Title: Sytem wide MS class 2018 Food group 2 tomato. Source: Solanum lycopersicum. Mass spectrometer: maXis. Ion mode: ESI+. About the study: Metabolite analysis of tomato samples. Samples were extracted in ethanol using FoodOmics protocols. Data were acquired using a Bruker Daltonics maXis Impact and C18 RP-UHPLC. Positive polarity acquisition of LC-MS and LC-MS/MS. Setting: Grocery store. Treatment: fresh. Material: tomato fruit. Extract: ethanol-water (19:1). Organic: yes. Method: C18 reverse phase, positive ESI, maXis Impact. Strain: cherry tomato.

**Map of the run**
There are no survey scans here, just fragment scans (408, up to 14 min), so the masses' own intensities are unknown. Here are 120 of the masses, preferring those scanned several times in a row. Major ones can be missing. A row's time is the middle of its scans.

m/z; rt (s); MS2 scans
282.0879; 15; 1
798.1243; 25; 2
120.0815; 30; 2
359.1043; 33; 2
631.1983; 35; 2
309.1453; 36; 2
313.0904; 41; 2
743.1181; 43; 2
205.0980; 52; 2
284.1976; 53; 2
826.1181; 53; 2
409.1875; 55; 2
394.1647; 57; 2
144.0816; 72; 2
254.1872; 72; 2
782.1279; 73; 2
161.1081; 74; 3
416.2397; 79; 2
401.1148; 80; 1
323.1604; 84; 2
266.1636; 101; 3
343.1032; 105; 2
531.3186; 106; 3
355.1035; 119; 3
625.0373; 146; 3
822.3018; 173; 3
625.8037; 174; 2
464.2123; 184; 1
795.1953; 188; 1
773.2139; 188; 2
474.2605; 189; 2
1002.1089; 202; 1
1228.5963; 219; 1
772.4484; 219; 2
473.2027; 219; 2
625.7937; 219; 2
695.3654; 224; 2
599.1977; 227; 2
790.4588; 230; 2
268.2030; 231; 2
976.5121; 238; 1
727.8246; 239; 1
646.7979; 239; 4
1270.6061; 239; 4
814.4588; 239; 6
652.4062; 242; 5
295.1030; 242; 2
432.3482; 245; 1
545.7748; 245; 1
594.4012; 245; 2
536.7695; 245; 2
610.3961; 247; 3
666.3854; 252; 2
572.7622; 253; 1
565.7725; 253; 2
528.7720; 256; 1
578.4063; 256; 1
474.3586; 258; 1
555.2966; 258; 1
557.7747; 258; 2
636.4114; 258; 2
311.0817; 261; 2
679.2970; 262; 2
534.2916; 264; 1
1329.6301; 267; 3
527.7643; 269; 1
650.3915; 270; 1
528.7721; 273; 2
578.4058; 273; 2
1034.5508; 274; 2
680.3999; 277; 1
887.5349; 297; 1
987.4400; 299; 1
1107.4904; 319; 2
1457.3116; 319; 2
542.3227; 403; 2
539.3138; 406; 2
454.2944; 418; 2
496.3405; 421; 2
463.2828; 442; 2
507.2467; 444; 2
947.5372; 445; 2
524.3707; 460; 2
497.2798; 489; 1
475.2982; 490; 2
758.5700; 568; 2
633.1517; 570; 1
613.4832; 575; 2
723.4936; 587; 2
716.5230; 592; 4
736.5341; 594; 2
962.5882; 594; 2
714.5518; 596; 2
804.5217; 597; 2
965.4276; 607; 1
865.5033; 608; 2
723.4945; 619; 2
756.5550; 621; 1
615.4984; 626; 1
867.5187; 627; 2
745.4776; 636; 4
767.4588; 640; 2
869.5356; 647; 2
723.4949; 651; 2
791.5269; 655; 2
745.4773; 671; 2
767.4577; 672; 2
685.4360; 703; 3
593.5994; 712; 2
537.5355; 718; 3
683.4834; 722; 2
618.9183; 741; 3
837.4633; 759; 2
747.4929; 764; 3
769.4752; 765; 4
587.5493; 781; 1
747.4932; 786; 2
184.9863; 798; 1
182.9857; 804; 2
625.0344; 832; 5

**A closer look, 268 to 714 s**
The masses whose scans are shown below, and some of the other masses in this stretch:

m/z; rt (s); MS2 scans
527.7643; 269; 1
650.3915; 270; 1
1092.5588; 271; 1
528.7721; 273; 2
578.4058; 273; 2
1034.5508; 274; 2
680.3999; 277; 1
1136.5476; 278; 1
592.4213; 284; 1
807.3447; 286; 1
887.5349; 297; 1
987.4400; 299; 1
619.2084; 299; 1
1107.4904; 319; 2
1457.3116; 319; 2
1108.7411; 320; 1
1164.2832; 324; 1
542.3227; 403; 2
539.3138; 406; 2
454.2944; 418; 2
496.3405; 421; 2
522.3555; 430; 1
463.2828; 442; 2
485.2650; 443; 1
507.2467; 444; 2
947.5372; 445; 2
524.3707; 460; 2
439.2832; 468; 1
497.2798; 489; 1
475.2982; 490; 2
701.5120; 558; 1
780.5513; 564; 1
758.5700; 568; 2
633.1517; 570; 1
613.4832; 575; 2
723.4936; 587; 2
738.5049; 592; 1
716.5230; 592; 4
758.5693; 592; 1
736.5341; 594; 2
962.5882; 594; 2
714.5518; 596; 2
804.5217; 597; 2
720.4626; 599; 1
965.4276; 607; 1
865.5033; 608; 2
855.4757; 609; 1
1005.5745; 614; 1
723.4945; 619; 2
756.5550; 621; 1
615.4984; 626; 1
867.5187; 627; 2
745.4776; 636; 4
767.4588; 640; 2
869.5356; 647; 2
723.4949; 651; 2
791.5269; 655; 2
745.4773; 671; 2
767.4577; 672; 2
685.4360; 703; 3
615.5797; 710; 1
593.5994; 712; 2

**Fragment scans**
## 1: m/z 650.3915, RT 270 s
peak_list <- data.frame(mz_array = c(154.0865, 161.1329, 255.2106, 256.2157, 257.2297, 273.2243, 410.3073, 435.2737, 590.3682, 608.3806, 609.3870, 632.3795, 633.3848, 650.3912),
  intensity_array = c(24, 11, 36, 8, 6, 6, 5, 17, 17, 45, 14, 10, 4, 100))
Precursor loses H2O to 632.3795, C2H2O to 608.3806, C2H4O2 to 590.3682. Fragment formulas: 608.3806 C33H54NO9+, 590.3682 C33H52NO8+, 435.2737 C25H39O6+, 255.2106 C19H27+, 161.1329 C12H17+, 154.0865 C8H12NO2+. Ion formula probably C35H56NO10+.

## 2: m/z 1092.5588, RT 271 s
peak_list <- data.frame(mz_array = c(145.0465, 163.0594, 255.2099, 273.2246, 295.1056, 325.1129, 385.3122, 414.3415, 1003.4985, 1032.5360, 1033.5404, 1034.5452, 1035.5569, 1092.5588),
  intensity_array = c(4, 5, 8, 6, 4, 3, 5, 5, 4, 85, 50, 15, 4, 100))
Precursor loses C2H4O2 to 1032.5360. Assigned product ions: 1032.5360 C50H82NO21+, 414.3415 C27H44NO2+, 385.3122 C26H41O2+, 273.2246 C19H29O+, 255.2099 C19H27+, 163.0594 C6H11O5+. Ion formula probably C52H86NO23+.
Ranked candidates for C52H85NO23 [M+H]+: CC(=O)OC1CC(C)CNC12OC1CC3C4CCC5CC(OC6OC(CO)C(OC7OC(CO)C(O)C(OC8OCC(O)C(O)C8O)C7OC7OC(CO)C(O)C(O)C7O)C(O)C6O)CCC5(C)C4CCC3(C)C1C2C 0.40 | other 0.60

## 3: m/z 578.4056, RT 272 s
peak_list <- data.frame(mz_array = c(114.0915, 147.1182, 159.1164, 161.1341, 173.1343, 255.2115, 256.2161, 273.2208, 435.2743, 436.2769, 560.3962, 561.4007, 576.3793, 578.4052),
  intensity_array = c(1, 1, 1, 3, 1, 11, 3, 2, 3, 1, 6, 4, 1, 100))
Precursor loses H2O to 560.3962. Assigned ions: 560.3962 C33H54NO6+, 255.2115 C19H27+. Likely CC1CCC2(NC1)OC1CC3C4CCC5CC(OC6OC(CO)C(O)C(O)C6O)CCC5(C)C4CCC3(C)C1C2C or a close isomer (C33H55NO7, [M+H]+).

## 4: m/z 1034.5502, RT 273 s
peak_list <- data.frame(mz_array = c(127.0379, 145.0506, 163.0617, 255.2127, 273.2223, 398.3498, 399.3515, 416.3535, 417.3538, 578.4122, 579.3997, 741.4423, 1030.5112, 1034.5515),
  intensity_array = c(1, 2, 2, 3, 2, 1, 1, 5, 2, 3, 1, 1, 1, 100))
Likely Tomatine, CC1CCC2(NC1)OC1CC3C4CCC5CC(OC6OC(CO)C(OC7OC(CO)C(O)C(OC8OCC(O)C(O)C8O)C7OC7OC(CO)C(O)C(O)C7O)C(O)C6O)CCC5(C)C4CCC3(C)C1C2C or a close isomer (C50H83NO21, [M+H]+). Class: Steroids and steroid derivatives. A better scan would help confirm this.
Ranked candidates for C50H83NO21 [M+H]+: Tomatine, CC1CCC2(NC1)OC1CC3C4CCC5CC(OC6OC(CO)C(OC7OC(CO)C(O)C(OC8OCC(O)C(O)C8O)C7OC7OC(CO)C(O)C(O)C7O)C(O)C6O)CCC5(C)C4CCC3(C)C1C2C 0.40 | CC1CCC2(NC1)OC1CC3C4CCC5CC(OC6OC(CO)C(OC7OC(CO)C(OC8OCC(O)C(O)C8O)C(O)C7OC7OC(CO)C(O)C(O)C7O)C(O)C6O)CCC5(C)C4CCC3(C)C1C2C 0.06 | CC1CCC2(NC1)OC1CC3C4CCC5CC(OC6OC(CO)C(OC7OC(CO)C(O)C(OC8OCC(O)C(O)C8O)C7O)C(O)C6OC6OC(CO)C(O)C(O)C6O)CCC5(C)C4CCC3(C)C1C2C 0.04 | CC1CCC2(NC1)OC1CC3C4CCC5CC(OC6OC(CO)C(OC7OC(CO)C(O)C(OC8OCC(O)C(O)C8OC8OC(CO)C(O)C(O)C8O)C7O)C(O)C6O)CCC5(C)C4CCC3(C)C1C2C 0.03 | other 0.47

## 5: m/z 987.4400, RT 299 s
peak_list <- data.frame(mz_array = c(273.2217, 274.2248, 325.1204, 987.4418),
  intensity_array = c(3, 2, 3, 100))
Ion formula probably C45H72NaO22+. A better scan would help confirm this.

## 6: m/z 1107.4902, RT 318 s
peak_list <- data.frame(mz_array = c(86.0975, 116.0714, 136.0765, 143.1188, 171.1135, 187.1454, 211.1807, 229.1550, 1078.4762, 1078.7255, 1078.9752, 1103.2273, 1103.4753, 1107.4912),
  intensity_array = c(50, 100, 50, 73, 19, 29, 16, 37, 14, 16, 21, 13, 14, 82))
Low-mass fragments fit 116.0714 C5H10NO2+, 86.0975 C5H12N+. Often a marker: 86.0975 (leucine or isoleucine immonium); isomers are possible.

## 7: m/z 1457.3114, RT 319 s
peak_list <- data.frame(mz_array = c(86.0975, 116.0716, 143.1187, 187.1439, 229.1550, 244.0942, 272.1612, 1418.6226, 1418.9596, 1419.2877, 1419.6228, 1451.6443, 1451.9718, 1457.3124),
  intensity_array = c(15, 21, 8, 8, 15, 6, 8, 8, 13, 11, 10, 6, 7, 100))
Low-mass fragments fit 116.0716 C5H10NO2+, 86.0975 C5H12N+. Often a marker: 86.0975 (leucine or isoleucine immonium); isomers are possible.

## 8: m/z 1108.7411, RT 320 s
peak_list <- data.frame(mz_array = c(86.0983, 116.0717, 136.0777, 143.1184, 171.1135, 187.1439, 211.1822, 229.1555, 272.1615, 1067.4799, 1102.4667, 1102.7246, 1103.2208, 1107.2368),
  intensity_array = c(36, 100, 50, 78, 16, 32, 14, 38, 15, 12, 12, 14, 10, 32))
Low-mass fragments fit 116.0717 C5H10NO2+, 86.0983 C5H12N+. Often a marker: 86.0983 (leucine or isoleucine immonium); isomers are possible.

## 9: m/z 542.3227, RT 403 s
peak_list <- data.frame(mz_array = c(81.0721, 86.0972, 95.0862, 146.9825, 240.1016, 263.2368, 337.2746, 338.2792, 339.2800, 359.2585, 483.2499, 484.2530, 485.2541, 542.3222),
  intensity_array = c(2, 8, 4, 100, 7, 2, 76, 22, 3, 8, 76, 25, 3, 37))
Precursor loses C3H9N to 483.2499. Assigned ions: 483.2499 C23H41NaO7P+, 146.9825 C2H5NaO4P+, 86.0972 C5H12N+. Ion C26H50NNaO7P+, likely [M+Na]+ of C26H50NO7P; structure open. Class: Glycerophospholipids.

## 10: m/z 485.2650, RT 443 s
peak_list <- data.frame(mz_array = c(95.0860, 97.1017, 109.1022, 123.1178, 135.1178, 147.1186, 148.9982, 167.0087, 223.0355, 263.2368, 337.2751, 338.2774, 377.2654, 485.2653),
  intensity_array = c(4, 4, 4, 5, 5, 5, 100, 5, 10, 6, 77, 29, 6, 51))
Assigned ions: 377.2654 C21H38NaO4+, 148.9982 C2H7NaO4P+. [M+Na]+ of C23H43O7P; a weak lead is CCCCCC=CCC=CCCCCCCCC(=O)OCC(O)COP(=O)(O)OCC or something close to it.
Ranked candidates for C23H43O7P [M+Na]+: CCCCCC=CCC=CCCCCCCCC(=O)OCC(O)COP(=O)(O)OCC 0.35 | CCCCCC=CCC=CCCCCCCCC(=O)OCC(O)COP(=O)(OC)OC (in silico) 0.07 | other 0.58

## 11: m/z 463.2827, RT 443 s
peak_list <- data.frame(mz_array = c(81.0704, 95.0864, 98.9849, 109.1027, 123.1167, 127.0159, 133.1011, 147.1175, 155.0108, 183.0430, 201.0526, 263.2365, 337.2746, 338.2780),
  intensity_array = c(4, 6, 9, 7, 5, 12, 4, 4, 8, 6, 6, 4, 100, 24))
Appears at about the same time as scan 10, and together they fit one molecule, C23H43O7P, as [M+Na]+ there and [M+H]+ here. Assigned ions: 337.2746 C21H37O3+, 127.0159 C2H8O4P+, 98.9849 H4O4P+. [M+H]+ of C23H43O7P; a weak lead is CCCCCC=CCC=CCCCCCCCC(=O)OCC(O)COP(=O)(O)OCC or something close to it.
Ranked candidates for C23H43O7P [M+H]+: CCCCCC=CCC=CCCCCCCCC(=O)OCC(O)COP(=O)(O)OCC 0.41 | CCCCCC=CCC=CCCCCCCCC(=O)OC(CO)COP(=O)(O)OCC (in silico) 0.05 | other 0.54

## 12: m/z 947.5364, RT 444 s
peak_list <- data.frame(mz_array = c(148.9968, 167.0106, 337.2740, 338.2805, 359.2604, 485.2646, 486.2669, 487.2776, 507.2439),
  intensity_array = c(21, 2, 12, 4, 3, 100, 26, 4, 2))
Elutes with scan 10, and together they fit one molecule, C23H43O7P, as [M+Na]+ there and [2M+Na]+ here. The ion is then C46H86NaO14P2+.

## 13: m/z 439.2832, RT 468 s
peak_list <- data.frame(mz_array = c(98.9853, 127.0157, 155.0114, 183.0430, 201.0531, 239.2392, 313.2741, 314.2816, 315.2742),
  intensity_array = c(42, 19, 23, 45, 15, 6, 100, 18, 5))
Peaks explained: 313.2741 C19H37O3+, 183.0430 C5H12O5P+, 155.0114 C3H8O5P+, 98.9853 H4O4P+. [M+H]+ of C21H43O7P; a weak lead is CCCCCCCCCCCCCCCC(=O)OCC(O)COP(=O)(O)OCC or something close to it.

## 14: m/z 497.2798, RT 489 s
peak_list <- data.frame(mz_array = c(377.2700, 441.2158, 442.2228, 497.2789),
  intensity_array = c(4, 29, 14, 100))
Precursor loses C4H8 to 441.2158. Ion C28H43NaO4P+, likely [M+Na]+ of C28H43O4P; structure open. This ion alone may not settle the call.

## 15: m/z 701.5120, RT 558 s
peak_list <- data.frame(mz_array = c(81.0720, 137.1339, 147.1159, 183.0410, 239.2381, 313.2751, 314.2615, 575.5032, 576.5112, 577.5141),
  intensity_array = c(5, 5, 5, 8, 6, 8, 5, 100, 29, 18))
Assigned ions: 313.2751 C19H37O3+, 239.2381 C16H31O+, 183.0410 C5H12O5P+, 137.1339 C10H17+. Ion C39H74O8P+, likely [M+H]+ of C39H73O8P; structure open. Class: Glycerophospholipids.

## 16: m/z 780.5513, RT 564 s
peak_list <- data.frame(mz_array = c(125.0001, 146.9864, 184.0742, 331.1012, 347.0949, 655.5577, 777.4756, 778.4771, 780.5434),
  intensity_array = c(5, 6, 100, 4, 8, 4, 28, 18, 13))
Ion formula probably C42H80NNaO8P+. This ion alone may not settle the call.

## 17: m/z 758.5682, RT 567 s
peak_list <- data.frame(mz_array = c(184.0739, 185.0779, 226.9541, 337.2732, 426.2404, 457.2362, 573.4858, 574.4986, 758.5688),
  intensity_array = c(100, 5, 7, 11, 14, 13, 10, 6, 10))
Assigned ions: 573.4858 C37H65O4+, 337.2732 C21H37O3+, 184.0739 C5H15NO4P+. Level 3: PC 34:2 | C42H80NO8P | [M+H]+.

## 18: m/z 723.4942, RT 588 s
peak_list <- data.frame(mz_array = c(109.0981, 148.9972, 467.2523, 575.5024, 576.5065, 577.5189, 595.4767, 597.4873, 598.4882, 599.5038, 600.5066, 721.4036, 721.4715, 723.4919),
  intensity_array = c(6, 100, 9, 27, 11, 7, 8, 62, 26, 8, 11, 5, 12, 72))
Fragments: 599.5038 C37H68NaO4+, 467.2523 C23H41NaO6P+, 148.9972 C2H7NaO4P+. [M+Na]+ of C39H73O8P; a weak lead is CCCCCC=CCC=CCCCCCCCC(=O)OCC(COP(=O)(O)OCC)OC(=O)CCCCCCCCCCCCCCC or something close to it. Class: Glycerophospholipids.

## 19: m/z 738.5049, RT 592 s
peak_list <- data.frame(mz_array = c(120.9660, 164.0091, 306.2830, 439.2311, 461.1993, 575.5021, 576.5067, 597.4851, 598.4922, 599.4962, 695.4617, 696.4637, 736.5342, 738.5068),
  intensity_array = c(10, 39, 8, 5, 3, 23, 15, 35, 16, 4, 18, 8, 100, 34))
Precursor loses C2H8NO4P to 597.4851. Ion formula probably C39H74NNaO8P+. Class: Glycerophospholipids.

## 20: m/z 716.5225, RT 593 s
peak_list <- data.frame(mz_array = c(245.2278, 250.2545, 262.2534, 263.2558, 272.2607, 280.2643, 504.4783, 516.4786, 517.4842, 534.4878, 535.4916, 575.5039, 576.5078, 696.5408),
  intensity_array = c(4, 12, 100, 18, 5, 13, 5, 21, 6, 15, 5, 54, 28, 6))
Assigned ions: 516.4786 C34H62NO2+, 504.4783 C33H62NO2+, 280.2643 C18H34NO+, 272.2607 C16H34NO2+, 262.2534 C18H32N+, 250.2545 C17H32N+. [M+H]+ of PE 34:2, C39H74NO8P (rule-based lipid annotation).

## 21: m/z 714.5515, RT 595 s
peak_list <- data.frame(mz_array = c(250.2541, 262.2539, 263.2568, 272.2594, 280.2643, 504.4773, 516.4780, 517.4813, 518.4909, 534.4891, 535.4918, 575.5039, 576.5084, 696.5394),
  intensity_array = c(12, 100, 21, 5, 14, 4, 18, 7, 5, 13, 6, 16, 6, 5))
Precursor loses C6H12O6 to 534.4891. Fragments: 575.5039 C37H67O4+, 534.4891 C34H64NO3+, 516.4780 C34H62NO2+, 280.2643 C18H34NO+, 262.2539 C18H32N+, 250.2541 C17H32N+. Tentatively the lipid HexCer 34:2;O3 (C40H75NO9, [M+H]+).

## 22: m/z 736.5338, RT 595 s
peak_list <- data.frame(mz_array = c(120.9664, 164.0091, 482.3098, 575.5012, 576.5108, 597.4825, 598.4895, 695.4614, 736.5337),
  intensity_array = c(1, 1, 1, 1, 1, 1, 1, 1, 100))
Elutes with scan 21, and the two masses fit one molecule, C40H75NO9, as [M+H]+ there and [M+Na]+ here. Tentatively the lipid HexCer 34:2;O3 (C40H75NO9, [M+Na]+). This ion alone may not settle the call.

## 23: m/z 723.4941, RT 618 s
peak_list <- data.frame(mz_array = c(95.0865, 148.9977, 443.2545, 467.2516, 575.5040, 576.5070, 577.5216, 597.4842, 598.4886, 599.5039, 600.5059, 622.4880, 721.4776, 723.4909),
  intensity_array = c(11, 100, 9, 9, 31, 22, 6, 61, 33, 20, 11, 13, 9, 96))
Assigned product ions: 599.5039 C37H68NaO4+, 467.2516 C23H41NaO6P+, 148.9977 C2H7NaO4P+, 95.0865 C7H11+. [M+Na]+ of C39H73O8P; a weak lead is CCCCCC=CCC=CCCCCCCCC(=O)OCC(COP(=O)(O)OCC)OC(=O)CCCCCCCCCCCCCCC or something close to it.

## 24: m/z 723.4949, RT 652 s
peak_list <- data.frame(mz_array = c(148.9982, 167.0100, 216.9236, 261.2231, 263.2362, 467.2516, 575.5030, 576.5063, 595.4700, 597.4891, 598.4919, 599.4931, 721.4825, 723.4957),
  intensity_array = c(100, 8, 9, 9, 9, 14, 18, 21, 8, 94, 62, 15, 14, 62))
Assigned ions: 467.2516 C23H41NaO6P+, 261.2231 C18H29O+, 148.9982 C2H7NaO4P+. [M+Na]+ of C39H73O8P; a weak lead is CCCCCC=CCC=CCCCCCCCC(=O)OCC(COP(=O)(O)OCC)OC(=O)CCCCCCCCCCCCCCC or something close to it.

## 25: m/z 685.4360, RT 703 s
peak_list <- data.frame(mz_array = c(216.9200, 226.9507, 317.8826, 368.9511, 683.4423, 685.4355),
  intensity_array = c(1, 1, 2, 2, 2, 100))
Composition C42H63NaO4P+; not identified further. This ion alone may not settle the call.

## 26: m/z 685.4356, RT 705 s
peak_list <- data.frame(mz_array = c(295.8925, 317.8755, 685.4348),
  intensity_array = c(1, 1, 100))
Composition C42H63NaO4P+; not identified further. This ion alone may not settle the call.

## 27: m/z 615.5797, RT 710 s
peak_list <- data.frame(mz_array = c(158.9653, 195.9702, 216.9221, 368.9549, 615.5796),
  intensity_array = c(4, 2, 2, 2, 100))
Reads as inorganic or metal-containing ion. A better scan would help confirm this.

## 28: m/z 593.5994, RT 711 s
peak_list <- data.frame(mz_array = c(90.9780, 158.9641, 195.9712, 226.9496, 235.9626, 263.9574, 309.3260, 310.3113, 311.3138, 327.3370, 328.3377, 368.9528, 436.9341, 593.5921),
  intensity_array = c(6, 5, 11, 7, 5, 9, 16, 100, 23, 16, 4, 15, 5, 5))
[M+H]+ of C38H76N2O2; a weak lead is CCCCCCCCCCCCCCCCCC(=O)NCCNC(=O)CCCCCCCCCCCCCCCCC or something close to it. A better scan would help confirm this.

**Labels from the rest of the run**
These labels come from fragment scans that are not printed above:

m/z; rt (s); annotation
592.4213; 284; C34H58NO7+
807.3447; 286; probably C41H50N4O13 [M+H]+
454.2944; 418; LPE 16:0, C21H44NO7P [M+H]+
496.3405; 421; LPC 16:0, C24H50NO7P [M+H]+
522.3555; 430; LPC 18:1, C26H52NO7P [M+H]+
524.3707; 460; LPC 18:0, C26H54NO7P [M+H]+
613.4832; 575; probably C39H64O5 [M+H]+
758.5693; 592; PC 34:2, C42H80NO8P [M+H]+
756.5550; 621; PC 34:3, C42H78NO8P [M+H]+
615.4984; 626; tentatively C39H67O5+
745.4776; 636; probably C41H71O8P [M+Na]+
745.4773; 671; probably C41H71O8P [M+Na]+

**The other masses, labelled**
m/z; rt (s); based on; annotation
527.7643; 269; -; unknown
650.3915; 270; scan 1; tentatively C35H56NO10+
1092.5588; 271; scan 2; tentatively C52H86NO23+
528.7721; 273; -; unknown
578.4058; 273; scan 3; likely CC1CCC2(NC1)OC1CC3C4CCC5CC(OC6OC(CO)C(O)C(O)C6O)CCC5(C)C4CCC3(C)C1C2C or an isomer, C33H55NO7 [M+H]+
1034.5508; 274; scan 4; likely Tomatine or an isomer, C50H83NO21 [M+H]+
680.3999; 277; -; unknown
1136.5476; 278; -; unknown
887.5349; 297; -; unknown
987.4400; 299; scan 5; tentatively C45H72NaO22+
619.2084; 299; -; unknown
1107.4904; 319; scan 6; unknown
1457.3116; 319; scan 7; unknown
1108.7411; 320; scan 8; unknown
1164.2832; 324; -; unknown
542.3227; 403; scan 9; probably C26H50NO7P [M+Na]+
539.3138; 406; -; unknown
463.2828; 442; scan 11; tentatively CCCCCC=CCC=CCCCCCCCC(=O)OCC(O)COP(=O)(O)OCC or an isomer, C23H43O7P [M+H]+
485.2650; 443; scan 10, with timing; probably [M+Na]+ of the molecule that gives 463.2828 (tentatively CCCCCC=CCC=CCCCCCCCC(=O)OCC(O)COP(=O)(O)OCC or an isomer)
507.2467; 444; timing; probably [M+2Na-H]+ of the molecule that gives 463.2828 (tentatively CCCCCC=CCC=CCCCCCCCC(=O)OCC(O)COP(=O)(O)OCC or an isomer)
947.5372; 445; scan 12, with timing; probably [2M+Na]+ of the molecule that gives 463.2828 (tentatively CCCCCC=CCC=CCCCCCCCC(=O)OCC(O)COP(=O)(O)OCC or an isomer)
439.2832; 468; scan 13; tentatively CCCCCCCCCCCCCCCC(=O)OCC(O)COP(=O)(O)OCC or an isomer, C21H43O7P [M+H]+
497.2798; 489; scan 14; probably C28H43O4P [M+Na]+
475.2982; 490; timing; probably [M+H]+ of the molecule that gives 497.2798 (C28H43O4P)
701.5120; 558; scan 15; probably C39H73O8P [M+H]+
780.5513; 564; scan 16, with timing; probably [M+Na]+ of the molecule that gives 758.5700 (PC 34:2)
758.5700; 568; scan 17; PC 34:2, C42H80NO8P [M+H]+
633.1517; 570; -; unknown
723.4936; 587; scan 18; tentatively CCCCCC=CCC=CCCCCCCCC(=O)OCC(COP(=O)(O)OCC)OC(=O)CCCCCCCCCCCCCCC or an isomer, C39H73O8P [M+Na]+
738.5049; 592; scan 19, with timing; probably [M+Na]+ of the molecule that gives 716.5230 (PE 34:2)
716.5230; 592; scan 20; PE 34:2, C39H74NO8P [M+H]+
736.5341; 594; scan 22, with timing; probably [M+Na]+ of the molecule that gives 714.5518 (tentatively HexCer 34:2;O3)
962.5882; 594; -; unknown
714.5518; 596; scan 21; tentatively HexCer 34:2;O3, C40H75NO9 [M+H]+
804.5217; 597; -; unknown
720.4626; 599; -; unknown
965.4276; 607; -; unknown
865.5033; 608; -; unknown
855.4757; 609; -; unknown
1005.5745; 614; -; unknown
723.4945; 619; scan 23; tentatively CCCCCC=CCC=CCCCCCCCC(=O)OCC(COP(=O)(O)OCC)OC(=O)CCCCCCCCCCCCCCC or an isomer, C39H73O8P [M+Na]+
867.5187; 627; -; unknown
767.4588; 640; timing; probably [M+2Na-H]+ of the molecule that gives 745.4776 (C41H71O8P)
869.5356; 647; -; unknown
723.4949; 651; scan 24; tentatively CCCCCC=CCC=CCCCCCCCC(=O)OCC(COP(=O)(O)OCC)OC(=O)CCCCCCCCCCCCCCC or an isomer, C39H73O8P [M+Na]+
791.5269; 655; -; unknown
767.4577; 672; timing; probably [M+2Na-H]+ of the molecule that gives 745.4773 (C41H71O8P)
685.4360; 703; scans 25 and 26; probably C42H63NaO4P+
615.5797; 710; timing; probably [M+Na]+ of the molecule that gives 593.5994 (C38H76N2O2), usually a lab contaminant
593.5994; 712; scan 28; tentatively CCCCCCCCCCCCCCCCCC(=O)NCCNC(=O)CCCCCCCCCCCCCCCCC or an isomer, C38H76N2O2 [M+H]+, usually a lab contaminant

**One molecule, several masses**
- At 442 s, 4 masses probably come from one molecule, tentatively CCCCCC=CCC=CCCCCCCCC(=O)OCC(O)COP(=O)(O)OCC or an isomer (C23H43O7P): 463.2828 [M+H]+, 485.2650 [M+Na]+, 507.2467 [M+2Na-H]+ and 947.5372 [2M+Na]+.
- At 489 s, 2 masses probably come from one molecule, C28H43O4P: 497.2798 [M+Na]+ and 475.2982 [M+H]+.
- At 568 s, 2 masses probably come from one molecule, PC 34:2 (C42H80NO8P): 758.5700 [M+H]+ and 780.5513 [M+Na]+.
- At 592 s, 2 masses probably come from one molecule, PE 34:2 (C39H74NO8P): 716.5230 [M+H]+ and 738.5049 [M+Na]+.
- At 596 s, 2 masses probably come from one molecule, tentatively HexCer 34:2;O3 (C40H75NO9): 714.5518 [M+H]+ and 736.5341 [M+Na]+.
- At 636 s, 2 masses probably come from one molecule, C41H71O8P: 745.4776 [M+Na]+ and 767.4588 [M+2Na-H]+.
- At 671 s, 2 masses probably come from one molecule, C41H71O8P: 745.4773 [M+Na]+ and 767.4577 [M+2Na-H]+.
- At 712 s, 2 masses probably come from one molecule, tentatively CCCCCCCCCCCCCCCCCC(=O)NCCNC(=O)CCCCCCCCCCCCCCCCC or an isomer (C38H76N2O2), usually a lab contaminant: 593.5994 [M+H]+ and 615.5797 [M+Na]+.